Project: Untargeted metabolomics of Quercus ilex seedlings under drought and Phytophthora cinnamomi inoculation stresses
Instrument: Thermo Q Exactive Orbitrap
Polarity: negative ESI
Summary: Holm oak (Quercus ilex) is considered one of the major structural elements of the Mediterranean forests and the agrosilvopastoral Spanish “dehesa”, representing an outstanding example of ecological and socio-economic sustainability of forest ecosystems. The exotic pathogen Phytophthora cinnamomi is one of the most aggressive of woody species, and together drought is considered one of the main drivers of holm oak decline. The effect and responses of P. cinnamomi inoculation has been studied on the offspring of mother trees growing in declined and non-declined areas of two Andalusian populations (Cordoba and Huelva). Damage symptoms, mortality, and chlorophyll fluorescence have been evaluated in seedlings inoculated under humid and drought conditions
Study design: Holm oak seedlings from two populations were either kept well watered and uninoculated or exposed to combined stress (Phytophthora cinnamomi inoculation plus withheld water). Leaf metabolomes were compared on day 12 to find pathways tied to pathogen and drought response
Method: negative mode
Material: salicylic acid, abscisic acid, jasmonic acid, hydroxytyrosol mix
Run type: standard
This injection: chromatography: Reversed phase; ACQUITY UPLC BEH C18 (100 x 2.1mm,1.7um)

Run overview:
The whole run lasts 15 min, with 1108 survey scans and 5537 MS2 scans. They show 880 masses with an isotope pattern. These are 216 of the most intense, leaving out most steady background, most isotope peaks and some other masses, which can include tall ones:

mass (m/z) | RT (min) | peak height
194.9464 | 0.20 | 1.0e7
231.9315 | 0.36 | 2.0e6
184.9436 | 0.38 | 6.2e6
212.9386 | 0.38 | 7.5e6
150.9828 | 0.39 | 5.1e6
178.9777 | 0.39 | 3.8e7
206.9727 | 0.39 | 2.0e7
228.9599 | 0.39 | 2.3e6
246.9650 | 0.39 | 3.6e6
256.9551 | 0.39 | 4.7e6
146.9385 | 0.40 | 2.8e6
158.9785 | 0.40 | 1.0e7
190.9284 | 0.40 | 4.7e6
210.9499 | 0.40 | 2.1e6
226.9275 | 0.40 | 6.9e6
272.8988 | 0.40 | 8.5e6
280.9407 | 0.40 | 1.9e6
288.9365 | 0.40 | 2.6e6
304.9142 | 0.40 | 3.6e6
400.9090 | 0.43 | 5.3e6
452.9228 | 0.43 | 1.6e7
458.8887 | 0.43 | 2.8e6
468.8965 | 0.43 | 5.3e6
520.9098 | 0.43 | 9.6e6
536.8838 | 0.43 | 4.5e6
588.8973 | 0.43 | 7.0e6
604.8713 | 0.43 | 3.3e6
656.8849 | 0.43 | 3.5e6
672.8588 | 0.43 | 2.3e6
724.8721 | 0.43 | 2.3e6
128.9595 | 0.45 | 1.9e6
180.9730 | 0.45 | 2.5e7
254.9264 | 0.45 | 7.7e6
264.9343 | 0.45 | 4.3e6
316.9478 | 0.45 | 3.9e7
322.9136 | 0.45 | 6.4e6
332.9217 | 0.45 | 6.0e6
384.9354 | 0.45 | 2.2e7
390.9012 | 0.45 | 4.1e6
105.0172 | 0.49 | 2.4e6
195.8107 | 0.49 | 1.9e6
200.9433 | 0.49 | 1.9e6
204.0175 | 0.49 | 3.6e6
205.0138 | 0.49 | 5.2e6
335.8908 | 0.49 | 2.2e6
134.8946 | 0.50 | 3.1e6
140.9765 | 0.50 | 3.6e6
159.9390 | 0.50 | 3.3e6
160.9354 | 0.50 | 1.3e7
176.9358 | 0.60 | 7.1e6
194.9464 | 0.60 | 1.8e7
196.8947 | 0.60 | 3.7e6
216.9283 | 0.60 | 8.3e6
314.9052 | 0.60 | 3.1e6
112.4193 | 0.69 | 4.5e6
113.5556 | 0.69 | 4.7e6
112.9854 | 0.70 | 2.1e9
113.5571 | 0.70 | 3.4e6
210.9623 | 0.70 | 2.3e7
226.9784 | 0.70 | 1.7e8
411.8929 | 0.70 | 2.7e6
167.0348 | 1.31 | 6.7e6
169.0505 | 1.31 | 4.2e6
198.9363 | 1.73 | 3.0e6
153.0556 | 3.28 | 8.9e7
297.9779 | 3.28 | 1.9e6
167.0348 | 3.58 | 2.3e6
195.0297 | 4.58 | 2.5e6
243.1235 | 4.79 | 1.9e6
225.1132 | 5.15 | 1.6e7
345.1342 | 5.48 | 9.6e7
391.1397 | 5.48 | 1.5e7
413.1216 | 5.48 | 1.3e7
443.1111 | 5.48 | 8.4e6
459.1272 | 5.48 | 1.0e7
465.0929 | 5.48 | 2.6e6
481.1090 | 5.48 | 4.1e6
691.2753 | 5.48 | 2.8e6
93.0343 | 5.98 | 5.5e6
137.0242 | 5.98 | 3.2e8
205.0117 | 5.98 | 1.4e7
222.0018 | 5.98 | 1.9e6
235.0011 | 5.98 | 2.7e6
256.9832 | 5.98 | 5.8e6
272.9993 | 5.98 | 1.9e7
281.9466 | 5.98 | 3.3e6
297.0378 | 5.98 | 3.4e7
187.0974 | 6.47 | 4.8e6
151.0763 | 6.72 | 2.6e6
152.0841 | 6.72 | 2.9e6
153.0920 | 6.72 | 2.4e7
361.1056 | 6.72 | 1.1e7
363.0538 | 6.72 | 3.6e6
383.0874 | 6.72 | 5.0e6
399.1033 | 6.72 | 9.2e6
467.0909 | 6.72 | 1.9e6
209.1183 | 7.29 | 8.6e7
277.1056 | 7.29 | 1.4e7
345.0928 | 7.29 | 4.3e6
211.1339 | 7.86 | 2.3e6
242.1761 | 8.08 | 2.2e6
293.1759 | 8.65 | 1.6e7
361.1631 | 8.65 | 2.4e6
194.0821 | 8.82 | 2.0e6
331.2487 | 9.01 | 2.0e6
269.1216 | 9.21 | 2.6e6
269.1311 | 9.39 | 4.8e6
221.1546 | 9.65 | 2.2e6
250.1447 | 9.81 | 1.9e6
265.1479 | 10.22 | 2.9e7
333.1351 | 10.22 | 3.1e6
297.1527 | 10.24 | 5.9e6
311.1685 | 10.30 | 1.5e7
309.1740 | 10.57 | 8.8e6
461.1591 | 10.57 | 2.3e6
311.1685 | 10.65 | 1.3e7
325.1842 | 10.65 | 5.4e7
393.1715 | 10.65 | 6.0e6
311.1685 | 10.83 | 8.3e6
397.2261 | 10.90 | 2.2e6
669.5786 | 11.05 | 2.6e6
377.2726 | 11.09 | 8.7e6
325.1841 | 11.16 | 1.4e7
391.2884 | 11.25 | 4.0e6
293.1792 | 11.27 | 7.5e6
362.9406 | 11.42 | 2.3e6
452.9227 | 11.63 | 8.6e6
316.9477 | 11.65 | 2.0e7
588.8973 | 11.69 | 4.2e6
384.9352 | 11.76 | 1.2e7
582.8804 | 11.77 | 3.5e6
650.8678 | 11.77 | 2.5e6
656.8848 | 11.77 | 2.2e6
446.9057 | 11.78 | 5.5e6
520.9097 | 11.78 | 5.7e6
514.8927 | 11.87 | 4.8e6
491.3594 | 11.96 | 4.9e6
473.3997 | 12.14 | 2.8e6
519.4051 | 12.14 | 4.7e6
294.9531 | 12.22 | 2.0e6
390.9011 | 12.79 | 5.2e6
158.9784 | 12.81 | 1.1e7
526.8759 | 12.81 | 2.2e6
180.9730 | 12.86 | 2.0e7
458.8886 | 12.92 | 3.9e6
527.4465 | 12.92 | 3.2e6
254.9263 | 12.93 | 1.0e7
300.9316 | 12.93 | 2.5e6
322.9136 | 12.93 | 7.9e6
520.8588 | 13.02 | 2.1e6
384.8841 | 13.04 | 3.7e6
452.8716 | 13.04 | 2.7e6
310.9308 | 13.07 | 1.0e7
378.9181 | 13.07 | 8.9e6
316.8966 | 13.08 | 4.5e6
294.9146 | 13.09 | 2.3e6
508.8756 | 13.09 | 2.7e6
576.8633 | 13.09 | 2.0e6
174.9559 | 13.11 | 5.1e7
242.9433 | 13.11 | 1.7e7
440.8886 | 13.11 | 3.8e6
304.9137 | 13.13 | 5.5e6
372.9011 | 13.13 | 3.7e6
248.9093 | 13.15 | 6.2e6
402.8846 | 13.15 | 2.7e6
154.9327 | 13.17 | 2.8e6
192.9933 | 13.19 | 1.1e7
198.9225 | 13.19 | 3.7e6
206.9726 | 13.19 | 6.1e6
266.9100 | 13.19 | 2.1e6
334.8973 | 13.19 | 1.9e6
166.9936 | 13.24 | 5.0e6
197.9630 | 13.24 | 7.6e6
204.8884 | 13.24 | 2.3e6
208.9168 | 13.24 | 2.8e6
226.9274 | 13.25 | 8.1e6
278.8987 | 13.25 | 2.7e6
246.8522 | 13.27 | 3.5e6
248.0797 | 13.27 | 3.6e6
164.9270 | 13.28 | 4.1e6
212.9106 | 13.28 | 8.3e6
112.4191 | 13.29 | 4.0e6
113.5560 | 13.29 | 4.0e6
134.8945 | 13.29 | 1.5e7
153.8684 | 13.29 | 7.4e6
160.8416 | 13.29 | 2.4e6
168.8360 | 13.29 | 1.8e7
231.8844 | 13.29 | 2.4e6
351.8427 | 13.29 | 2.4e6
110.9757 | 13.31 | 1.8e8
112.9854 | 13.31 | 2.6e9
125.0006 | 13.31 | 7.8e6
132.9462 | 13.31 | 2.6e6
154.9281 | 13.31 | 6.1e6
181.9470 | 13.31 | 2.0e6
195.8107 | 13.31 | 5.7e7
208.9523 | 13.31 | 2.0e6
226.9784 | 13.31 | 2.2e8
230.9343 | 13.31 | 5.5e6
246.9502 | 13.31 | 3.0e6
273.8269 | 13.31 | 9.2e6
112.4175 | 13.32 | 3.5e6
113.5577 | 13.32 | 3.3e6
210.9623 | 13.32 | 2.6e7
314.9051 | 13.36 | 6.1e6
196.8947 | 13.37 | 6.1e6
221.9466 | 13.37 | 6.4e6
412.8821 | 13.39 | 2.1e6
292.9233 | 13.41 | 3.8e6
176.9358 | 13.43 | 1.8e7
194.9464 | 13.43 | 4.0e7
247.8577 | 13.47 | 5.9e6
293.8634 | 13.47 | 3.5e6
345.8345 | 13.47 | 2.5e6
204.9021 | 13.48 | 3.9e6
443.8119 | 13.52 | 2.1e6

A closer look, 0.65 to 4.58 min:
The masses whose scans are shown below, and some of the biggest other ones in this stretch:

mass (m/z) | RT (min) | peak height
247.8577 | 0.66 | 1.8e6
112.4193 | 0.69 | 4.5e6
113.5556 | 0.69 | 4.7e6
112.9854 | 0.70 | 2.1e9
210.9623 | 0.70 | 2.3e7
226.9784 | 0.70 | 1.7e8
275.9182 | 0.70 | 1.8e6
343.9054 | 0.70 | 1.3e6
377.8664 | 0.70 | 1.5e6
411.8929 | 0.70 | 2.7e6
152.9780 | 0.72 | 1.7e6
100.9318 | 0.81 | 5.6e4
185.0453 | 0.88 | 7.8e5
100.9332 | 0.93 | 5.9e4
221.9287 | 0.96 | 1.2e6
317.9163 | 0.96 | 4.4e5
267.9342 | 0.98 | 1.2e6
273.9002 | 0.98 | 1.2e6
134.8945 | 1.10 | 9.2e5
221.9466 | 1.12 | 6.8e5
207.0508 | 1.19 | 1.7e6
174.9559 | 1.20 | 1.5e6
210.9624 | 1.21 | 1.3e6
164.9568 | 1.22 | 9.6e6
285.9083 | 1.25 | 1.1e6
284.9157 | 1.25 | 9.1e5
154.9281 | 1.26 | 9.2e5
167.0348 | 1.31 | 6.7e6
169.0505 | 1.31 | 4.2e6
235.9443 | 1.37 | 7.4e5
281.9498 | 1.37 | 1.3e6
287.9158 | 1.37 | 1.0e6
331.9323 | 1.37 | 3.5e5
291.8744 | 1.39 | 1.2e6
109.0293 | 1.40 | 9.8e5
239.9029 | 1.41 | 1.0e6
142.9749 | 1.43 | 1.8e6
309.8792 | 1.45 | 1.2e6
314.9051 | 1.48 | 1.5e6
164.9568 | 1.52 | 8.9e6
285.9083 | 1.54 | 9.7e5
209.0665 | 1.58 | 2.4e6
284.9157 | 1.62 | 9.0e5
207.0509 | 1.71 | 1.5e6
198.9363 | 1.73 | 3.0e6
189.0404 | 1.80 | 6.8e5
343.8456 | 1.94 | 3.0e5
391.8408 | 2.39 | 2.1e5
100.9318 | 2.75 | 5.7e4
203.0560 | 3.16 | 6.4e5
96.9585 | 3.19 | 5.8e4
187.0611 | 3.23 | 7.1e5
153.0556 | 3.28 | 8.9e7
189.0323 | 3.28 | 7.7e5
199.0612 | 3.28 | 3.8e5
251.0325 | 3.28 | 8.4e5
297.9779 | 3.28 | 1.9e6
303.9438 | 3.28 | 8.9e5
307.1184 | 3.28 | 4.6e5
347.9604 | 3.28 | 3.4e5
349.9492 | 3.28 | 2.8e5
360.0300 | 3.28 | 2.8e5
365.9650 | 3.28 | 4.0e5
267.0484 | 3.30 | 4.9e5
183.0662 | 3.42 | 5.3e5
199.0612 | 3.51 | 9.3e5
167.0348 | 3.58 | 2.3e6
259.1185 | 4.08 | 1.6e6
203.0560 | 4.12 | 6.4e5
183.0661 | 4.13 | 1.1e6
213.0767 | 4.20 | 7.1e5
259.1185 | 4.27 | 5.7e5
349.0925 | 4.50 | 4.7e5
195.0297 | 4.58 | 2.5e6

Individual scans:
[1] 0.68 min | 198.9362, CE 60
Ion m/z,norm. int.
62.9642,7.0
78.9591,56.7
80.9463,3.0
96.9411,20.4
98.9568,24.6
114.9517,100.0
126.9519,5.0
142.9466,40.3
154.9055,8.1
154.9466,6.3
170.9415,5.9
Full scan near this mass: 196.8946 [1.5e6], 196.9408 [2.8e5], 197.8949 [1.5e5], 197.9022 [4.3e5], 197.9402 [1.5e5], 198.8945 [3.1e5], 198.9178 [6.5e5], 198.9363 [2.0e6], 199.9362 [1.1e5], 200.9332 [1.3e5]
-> Likely inorganic or metal-containing ion.

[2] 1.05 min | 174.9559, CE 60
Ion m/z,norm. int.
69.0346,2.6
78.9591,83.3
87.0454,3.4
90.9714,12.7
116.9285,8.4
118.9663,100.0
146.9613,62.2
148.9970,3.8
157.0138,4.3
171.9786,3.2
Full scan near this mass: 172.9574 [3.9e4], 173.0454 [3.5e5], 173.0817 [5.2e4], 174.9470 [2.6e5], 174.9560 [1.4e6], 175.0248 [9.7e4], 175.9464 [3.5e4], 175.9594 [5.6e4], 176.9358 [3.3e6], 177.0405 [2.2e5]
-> Likely inorganic or metal-containing ion.

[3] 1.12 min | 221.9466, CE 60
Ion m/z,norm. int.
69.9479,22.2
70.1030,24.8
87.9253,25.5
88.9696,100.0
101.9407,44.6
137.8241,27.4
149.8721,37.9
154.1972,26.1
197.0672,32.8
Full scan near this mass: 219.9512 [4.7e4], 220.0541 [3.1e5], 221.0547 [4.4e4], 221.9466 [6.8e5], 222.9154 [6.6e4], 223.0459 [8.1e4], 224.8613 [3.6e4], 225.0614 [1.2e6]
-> Likely inorganic or metal-containing ion.

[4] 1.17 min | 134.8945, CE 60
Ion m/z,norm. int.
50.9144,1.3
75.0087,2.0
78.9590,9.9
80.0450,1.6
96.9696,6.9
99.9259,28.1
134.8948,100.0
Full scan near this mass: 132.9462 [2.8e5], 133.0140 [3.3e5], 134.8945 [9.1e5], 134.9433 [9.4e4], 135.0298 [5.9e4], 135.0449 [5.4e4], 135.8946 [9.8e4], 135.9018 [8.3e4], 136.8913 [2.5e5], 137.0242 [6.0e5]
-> Likely inorganic or metal-containing ion.

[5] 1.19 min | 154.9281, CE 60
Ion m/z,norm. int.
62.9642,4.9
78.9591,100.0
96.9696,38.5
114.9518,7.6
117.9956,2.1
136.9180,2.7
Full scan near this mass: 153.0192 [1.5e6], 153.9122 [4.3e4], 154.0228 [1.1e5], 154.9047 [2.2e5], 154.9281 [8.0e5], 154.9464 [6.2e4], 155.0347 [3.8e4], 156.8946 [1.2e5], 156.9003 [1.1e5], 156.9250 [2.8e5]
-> Likely inorganic or metal-containing ion.

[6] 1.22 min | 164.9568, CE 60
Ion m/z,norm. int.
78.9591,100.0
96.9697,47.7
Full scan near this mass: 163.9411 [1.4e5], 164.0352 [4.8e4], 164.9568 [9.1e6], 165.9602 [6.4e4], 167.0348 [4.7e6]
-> Ion CH3NaO6P-, likely [M+Na-2H]- of CH5O6P; structure open. This ion alone may not settle the call.
Assigned peaks:
- 78.9591 O3P-
- 96.9697 H2O4P-

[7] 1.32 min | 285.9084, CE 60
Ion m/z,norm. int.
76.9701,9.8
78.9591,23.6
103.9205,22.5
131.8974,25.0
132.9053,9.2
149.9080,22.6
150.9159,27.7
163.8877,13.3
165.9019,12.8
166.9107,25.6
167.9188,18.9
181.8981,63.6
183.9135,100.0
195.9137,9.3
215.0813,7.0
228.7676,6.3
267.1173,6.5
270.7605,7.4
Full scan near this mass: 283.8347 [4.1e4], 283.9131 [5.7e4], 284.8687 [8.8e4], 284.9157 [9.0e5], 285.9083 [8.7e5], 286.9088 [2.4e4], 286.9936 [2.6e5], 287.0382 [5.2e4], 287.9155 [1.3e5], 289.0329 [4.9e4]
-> Likely inorganic or metal-containing ion.

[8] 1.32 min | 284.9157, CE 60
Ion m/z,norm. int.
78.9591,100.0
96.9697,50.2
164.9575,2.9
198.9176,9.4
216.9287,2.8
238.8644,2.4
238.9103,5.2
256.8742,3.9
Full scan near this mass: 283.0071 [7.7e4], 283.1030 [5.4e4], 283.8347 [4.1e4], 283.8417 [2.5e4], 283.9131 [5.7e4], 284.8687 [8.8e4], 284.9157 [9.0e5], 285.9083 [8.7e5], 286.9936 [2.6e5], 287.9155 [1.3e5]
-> Likely inorganic or metal-containing ion.

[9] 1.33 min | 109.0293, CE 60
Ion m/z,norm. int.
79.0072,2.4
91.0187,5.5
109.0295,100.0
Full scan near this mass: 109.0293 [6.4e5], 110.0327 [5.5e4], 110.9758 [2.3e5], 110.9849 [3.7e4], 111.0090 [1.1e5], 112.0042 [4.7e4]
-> Ion C6H5O2-, likely [M-H]- of C6H6O2; structure open. A better scan would help confirm this.
Ranked candidates for C6H6O2 [M-H]-:
- Catechol, Oc1ccccc1O 37%
- 2,4-Hexadienedial, O=CC=CC=CC=O 7%
- hydroxycyclohexa-2,5-dienone, O=C1C=CCC=C1O 7%
- not listed 49%

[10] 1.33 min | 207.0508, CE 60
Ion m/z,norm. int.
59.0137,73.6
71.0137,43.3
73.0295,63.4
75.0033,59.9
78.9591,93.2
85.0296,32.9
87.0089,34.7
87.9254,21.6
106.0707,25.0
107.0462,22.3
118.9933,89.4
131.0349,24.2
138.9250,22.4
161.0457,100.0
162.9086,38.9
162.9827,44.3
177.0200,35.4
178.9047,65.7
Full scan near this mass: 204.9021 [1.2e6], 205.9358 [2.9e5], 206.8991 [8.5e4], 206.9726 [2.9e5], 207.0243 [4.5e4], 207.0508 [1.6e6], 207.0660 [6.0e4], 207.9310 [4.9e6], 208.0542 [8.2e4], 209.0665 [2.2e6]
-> Composition C7H11O7-; not identified further. Much of the strong signal is not assigned to this ion.

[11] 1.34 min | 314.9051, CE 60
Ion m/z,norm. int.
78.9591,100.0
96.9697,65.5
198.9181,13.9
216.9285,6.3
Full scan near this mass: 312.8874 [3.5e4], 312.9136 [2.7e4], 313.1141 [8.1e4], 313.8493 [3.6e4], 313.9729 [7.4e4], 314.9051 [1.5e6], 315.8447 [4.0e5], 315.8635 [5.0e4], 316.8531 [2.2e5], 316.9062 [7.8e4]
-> Likely inorganic or metal-containing ion.

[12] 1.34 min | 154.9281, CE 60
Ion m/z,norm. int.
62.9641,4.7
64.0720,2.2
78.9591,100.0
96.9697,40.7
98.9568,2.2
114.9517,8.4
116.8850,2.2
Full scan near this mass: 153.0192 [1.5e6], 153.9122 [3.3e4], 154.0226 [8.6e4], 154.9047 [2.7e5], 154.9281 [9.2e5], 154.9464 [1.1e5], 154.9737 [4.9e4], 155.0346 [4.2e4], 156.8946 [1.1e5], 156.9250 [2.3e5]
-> Likely inorganic or metal-containing ion.

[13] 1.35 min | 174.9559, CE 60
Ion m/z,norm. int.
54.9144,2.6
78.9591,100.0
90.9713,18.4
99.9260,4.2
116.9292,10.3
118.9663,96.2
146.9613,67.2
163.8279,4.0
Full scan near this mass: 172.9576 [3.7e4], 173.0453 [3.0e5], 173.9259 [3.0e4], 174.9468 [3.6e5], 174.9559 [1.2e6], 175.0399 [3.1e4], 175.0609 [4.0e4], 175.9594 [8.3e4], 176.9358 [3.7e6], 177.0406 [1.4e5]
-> Likely inorganic or metal-containing ion.

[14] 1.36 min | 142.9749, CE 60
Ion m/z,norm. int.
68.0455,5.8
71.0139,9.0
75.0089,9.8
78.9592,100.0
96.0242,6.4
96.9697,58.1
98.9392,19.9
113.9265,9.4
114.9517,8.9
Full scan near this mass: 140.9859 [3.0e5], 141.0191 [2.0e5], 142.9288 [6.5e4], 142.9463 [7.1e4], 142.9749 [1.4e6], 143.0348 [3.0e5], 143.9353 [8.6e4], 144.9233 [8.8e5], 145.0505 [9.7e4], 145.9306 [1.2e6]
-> Ion formula probably CH4O6P-.
Assigned peaks:
- 78.9592 O3P-
- 96.9697 H2O4P-

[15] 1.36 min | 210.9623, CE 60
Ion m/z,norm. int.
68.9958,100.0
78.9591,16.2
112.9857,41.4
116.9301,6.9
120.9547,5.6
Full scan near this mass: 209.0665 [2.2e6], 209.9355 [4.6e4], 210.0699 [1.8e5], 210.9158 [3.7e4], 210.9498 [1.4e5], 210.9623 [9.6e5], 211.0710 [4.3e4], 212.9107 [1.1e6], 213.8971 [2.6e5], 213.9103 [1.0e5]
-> Ion formula probably C2H5NaO8P-. This ion alone may not settle the call.
Assigned peaks:
- 68.9958 CH2NaO2-
- 78.9591 O3P-
- 112.9857 C2H2NaO4-

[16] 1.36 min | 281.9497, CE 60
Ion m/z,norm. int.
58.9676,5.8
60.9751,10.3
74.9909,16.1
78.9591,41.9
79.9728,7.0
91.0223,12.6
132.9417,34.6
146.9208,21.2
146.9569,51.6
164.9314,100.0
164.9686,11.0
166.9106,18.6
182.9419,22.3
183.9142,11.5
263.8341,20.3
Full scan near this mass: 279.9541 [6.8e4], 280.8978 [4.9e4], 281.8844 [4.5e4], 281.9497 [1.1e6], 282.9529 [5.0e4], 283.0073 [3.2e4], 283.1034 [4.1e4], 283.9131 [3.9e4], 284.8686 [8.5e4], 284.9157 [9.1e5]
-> Likely inorganic or metal-containing ion.

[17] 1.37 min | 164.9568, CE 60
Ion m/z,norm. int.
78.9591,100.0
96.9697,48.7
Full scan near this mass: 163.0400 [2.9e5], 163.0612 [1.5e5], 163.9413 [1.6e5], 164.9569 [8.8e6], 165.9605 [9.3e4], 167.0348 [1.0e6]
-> Ion CH3NaO6P-, likely [M+Na-2H]- of CH5O6P; structure open. This ion alone may not settle the call.
Assigned peaks:
- 78.9591 O3P-
- 96.9697 H2O4P-

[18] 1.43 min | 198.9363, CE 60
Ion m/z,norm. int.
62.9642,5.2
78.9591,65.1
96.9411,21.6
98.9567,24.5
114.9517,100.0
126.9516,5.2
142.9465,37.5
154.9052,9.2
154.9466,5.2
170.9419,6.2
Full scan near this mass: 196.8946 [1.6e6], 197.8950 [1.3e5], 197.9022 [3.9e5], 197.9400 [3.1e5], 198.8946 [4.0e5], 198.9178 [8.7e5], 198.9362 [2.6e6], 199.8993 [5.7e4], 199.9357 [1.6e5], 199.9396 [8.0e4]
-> Likely inorganic or metal-containing ion.

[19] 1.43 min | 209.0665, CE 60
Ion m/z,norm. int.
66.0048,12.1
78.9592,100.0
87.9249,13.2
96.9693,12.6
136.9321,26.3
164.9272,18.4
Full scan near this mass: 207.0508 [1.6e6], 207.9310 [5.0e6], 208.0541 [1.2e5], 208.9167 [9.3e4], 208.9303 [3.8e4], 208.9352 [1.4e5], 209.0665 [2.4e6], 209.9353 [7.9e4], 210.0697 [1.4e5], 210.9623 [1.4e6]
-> Likely inorganic or metal-containing ion.

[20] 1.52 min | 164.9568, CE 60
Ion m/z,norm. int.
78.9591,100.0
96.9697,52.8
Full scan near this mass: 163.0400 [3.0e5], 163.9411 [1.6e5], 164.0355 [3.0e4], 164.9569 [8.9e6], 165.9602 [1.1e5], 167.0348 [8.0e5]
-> Ion CH3NaO6P-, likely [M+Na-2H]- of CH5O6P; structure open. This ion alone may not settle the call.
Assigned peaks:
- 78.9591 O3P-
- 96.9697 H2O4P-

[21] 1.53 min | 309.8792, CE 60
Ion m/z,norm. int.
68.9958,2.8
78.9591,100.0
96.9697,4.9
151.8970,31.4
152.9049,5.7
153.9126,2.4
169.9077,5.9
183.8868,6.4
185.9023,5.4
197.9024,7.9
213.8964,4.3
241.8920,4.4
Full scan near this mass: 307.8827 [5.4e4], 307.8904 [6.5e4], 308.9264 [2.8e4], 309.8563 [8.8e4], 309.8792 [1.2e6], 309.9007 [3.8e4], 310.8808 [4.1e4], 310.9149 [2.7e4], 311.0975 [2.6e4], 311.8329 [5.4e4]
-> Likely inorganic or metal-containing ion.

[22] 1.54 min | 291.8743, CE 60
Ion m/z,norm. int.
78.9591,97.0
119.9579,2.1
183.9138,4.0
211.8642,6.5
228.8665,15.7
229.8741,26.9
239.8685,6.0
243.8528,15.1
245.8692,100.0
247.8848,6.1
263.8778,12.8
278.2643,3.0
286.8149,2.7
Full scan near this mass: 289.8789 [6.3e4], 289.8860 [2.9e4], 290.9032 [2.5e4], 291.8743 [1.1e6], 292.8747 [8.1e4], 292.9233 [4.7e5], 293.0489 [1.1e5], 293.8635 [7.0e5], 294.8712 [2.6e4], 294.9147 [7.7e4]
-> Likely inorganic or metal-containing ion.

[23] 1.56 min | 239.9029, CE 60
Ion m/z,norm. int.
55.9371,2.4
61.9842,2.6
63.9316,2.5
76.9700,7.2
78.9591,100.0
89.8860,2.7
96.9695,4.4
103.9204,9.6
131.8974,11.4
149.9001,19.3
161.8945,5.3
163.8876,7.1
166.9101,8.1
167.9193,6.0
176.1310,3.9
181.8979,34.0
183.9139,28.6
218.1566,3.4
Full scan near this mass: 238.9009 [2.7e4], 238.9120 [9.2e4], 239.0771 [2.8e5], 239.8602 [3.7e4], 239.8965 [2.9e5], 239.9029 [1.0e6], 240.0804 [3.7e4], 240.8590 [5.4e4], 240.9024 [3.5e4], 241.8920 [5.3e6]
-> Likely inorganic or metal-containing ion.

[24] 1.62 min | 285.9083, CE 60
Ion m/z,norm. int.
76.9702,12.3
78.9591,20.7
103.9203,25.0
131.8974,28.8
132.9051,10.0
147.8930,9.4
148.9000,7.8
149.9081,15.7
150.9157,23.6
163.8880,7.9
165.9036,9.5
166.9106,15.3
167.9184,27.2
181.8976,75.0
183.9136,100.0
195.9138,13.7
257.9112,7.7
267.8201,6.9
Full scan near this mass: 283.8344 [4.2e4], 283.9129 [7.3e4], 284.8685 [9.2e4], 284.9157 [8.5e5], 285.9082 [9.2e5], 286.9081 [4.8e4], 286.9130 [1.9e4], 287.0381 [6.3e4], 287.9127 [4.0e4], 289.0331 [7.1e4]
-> Likely inorganic or metal-containing ion.

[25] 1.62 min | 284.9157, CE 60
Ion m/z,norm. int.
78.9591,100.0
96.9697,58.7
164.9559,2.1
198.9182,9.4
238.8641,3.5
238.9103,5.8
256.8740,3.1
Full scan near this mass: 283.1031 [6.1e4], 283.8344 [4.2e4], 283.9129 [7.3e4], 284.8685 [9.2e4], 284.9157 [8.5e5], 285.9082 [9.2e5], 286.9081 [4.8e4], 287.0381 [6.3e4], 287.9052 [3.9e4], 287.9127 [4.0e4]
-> Likely inorganic or metal-containing ion.

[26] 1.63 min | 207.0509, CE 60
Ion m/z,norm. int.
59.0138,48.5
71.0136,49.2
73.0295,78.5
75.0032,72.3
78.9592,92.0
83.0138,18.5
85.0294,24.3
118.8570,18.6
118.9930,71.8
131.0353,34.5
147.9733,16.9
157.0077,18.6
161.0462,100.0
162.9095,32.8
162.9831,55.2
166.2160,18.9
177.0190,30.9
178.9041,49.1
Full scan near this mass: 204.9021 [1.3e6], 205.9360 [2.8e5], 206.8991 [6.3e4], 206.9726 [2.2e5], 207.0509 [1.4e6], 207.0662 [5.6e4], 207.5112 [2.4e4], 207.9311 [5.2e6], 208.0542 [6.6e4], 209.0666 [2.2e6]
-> Composition C7H11O7-; not identified further. Much of the strong signal is not assigned to this ion.

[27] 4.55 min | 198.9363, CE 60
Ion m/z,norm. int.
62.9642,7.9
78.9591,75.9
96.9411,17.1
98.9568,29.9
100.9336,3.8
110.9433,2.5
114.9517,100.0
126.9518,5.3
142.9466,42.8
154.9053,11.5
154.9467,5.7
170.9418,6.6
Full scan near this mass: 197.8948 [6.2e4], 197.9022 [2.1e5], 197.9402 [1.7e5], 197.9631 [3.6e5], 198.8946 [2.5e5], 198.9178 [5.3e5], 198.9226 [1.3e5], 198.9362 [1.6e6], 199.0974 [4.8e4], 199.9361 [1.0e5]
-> Likely inorganic or metal-containing ion.

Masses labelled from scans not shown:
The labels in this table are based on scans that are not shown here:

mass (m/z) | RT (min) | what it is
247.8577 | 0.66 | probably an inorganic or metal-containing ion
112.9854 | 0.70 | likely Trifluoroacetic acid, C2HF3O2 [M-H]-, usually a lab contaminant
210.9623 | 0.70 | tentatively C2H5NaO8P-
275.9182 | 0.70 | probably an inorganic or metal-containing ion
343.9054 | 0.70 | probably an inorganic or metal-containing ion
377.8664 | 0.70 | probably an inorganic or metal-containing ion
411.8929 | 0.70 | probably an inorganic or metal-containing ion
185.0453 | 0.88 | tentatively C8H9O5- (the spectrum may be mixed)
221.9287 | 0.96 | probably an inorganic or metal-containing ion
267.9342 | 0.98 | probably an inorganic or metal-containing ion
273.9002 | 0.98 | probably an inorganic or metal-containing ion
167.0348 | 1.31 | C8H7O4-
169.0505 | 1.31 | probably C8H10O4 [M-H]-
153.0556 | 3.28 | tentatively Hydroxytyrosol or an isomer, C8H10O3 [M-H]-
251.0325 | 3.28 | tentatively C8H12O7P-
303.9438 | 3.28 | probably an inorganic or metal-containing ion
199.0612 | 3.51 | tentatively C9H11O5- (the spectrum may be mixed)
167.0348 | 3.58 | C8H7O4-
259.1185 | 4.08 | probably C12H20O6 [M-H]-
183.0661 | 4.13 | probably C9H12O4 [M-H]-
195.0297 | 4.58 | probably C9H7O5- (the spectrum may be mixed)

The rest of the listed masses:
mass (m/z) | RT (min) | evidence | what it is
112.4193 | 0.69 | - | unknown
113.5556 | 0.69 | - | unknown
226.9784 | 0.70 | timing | probably [2M-H]- of the molecule that gives 112.9854 (likely Trifluoroacetic acid), usually a lab contaminant
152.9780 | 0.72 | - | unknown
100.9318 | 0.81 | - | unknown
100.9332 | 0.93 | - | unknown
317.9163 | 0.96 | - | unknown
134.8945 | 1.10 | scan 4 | probably an inorganic or metal-containing ion
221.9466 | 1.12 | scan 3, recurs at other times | probably an inorganic or metal-containing ion (perhaps background, or a peak's tail)
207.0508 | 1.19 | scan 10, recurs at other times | probably C7H11O7- (the spectrum may be mixed) (perhaps background, or a peak's tail)
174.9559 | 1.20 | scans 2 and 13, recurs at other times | probably an inorganic or metal-containing ion (perhaps background, or a peak's tail)
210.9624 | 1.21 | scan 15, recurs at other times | tentatively C2H5NaO8P- (perhaps background, or a peak's tail)
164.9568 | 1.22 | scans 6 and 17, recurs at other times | probably CH5O6P [M+Na-2H]- (perhaps background, or a peak's tail)
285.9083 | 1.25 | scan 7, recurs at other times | probably an inorganic or metal-containing ion (perhaps background, or a peak's tail)
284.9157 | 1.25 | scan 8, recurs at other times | probably an inorganic or metal-containing ion (perhaps background, or a peak's tail)
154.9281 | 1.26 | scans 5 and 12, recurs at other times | probably an inorganic or metal-containing ion (perhaps background, or a peak's tail)
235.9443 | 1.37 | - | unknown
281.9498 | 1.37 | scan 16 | probably an inorganic or metal-containing ion
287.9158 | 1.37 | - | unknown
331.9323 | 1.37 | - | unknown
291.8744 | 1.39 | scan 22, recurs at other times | probably an inorganic or metal-containing ion (perhaps background, or a peak's tail)
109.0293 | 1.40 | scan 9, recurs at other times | probably C6H6O2 [M-H]- (perhaps background, or a peak's tail)
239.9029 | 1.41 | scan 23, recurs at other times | probably an inorganic or metal-containing ion (perhaps background, or a peak's tail)
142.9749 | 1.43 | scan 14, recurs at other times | tentatively CH4O6P- (perhaps background, or a peak's tail)
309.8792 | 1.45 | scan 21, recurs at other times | probably an inorganic or metal-containing ion (perhaps background, or a peak's tail)
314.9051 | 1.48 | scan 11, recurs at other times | probably an inorganic or metal-containing ion (perhaps background, or a peak's tail)
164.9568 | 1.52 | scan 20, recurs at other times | probably CH5O6P [M+Na-2H]- (perhaps background, or a peak's tail)
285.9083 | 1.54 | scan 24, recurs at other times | probably an inorganic or metal-containing ion (perhaps background, or a peak's tail)
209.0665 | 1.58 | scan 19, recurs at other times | probably an inorganic or metal-containing ion (perhaps background, or a peak's tail)
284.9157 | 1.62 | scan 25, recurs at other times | probably an inorganic or metal-containing ion (perhaps background, or a peak's tail)
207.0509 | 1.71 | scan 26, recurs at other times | probably C7H11O7- (the spectrum may be mixed) (perhaps background, or a peak's tail)
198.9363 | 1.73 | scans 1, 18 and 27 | probably an inorganic or metal-containing ion
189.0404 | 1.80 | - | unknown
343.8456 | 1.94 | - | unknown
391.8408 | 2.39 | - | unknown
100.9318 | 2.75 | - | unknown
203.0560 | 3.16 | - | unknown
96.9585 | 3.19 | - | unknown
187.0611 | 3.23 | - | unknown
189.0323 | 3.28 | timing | probably [M+Cl]- of the molecule that gives 153.0556 (tentatively Hydroxytyrosol or an isomer)
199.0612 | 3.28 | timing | probably [M+HCOO]- of the molecule that gives 153.0556 (tentatively Hydroxytyrosol or an isomer)
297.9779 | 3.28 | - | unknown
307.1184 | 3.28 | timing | probably [2M-H]- of the molecule that gives 153.0556 (tentatively Hydroxytyrosol or an isomer)
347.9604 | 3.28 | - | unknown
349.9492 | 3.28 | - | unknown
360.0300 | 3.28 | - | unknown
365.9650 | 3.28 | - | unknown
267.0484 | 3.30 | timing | probably [M+CF3COO]- of the molecule that gives 153.0556 (tentatively Hydroxytyrosol or an isomer)
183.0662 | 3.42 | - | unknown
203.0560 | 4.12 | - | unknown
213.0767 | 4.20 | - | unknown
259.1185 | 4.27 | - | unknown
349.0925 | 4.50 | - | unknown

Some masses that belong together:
- At 0.70 min, 2 masses probably come from one molecule, likely Trifluoroacetic acid (C2HF3O2), usually a lab contaminant: 112.9854 [M-H]- and 226.9784 [2M-H]-.
- At 3.28 min, 5 masses probably come from one molecule, tentatively Hydroxytyrosol or an isomer (C8H10O3): 153.0556 [M-H]-, 199.0612 [M+HCOO]-, 189.0323 [M+Cl]-, 267.0484 [M+CF3COO]- and 307.1184 [2M-H]-.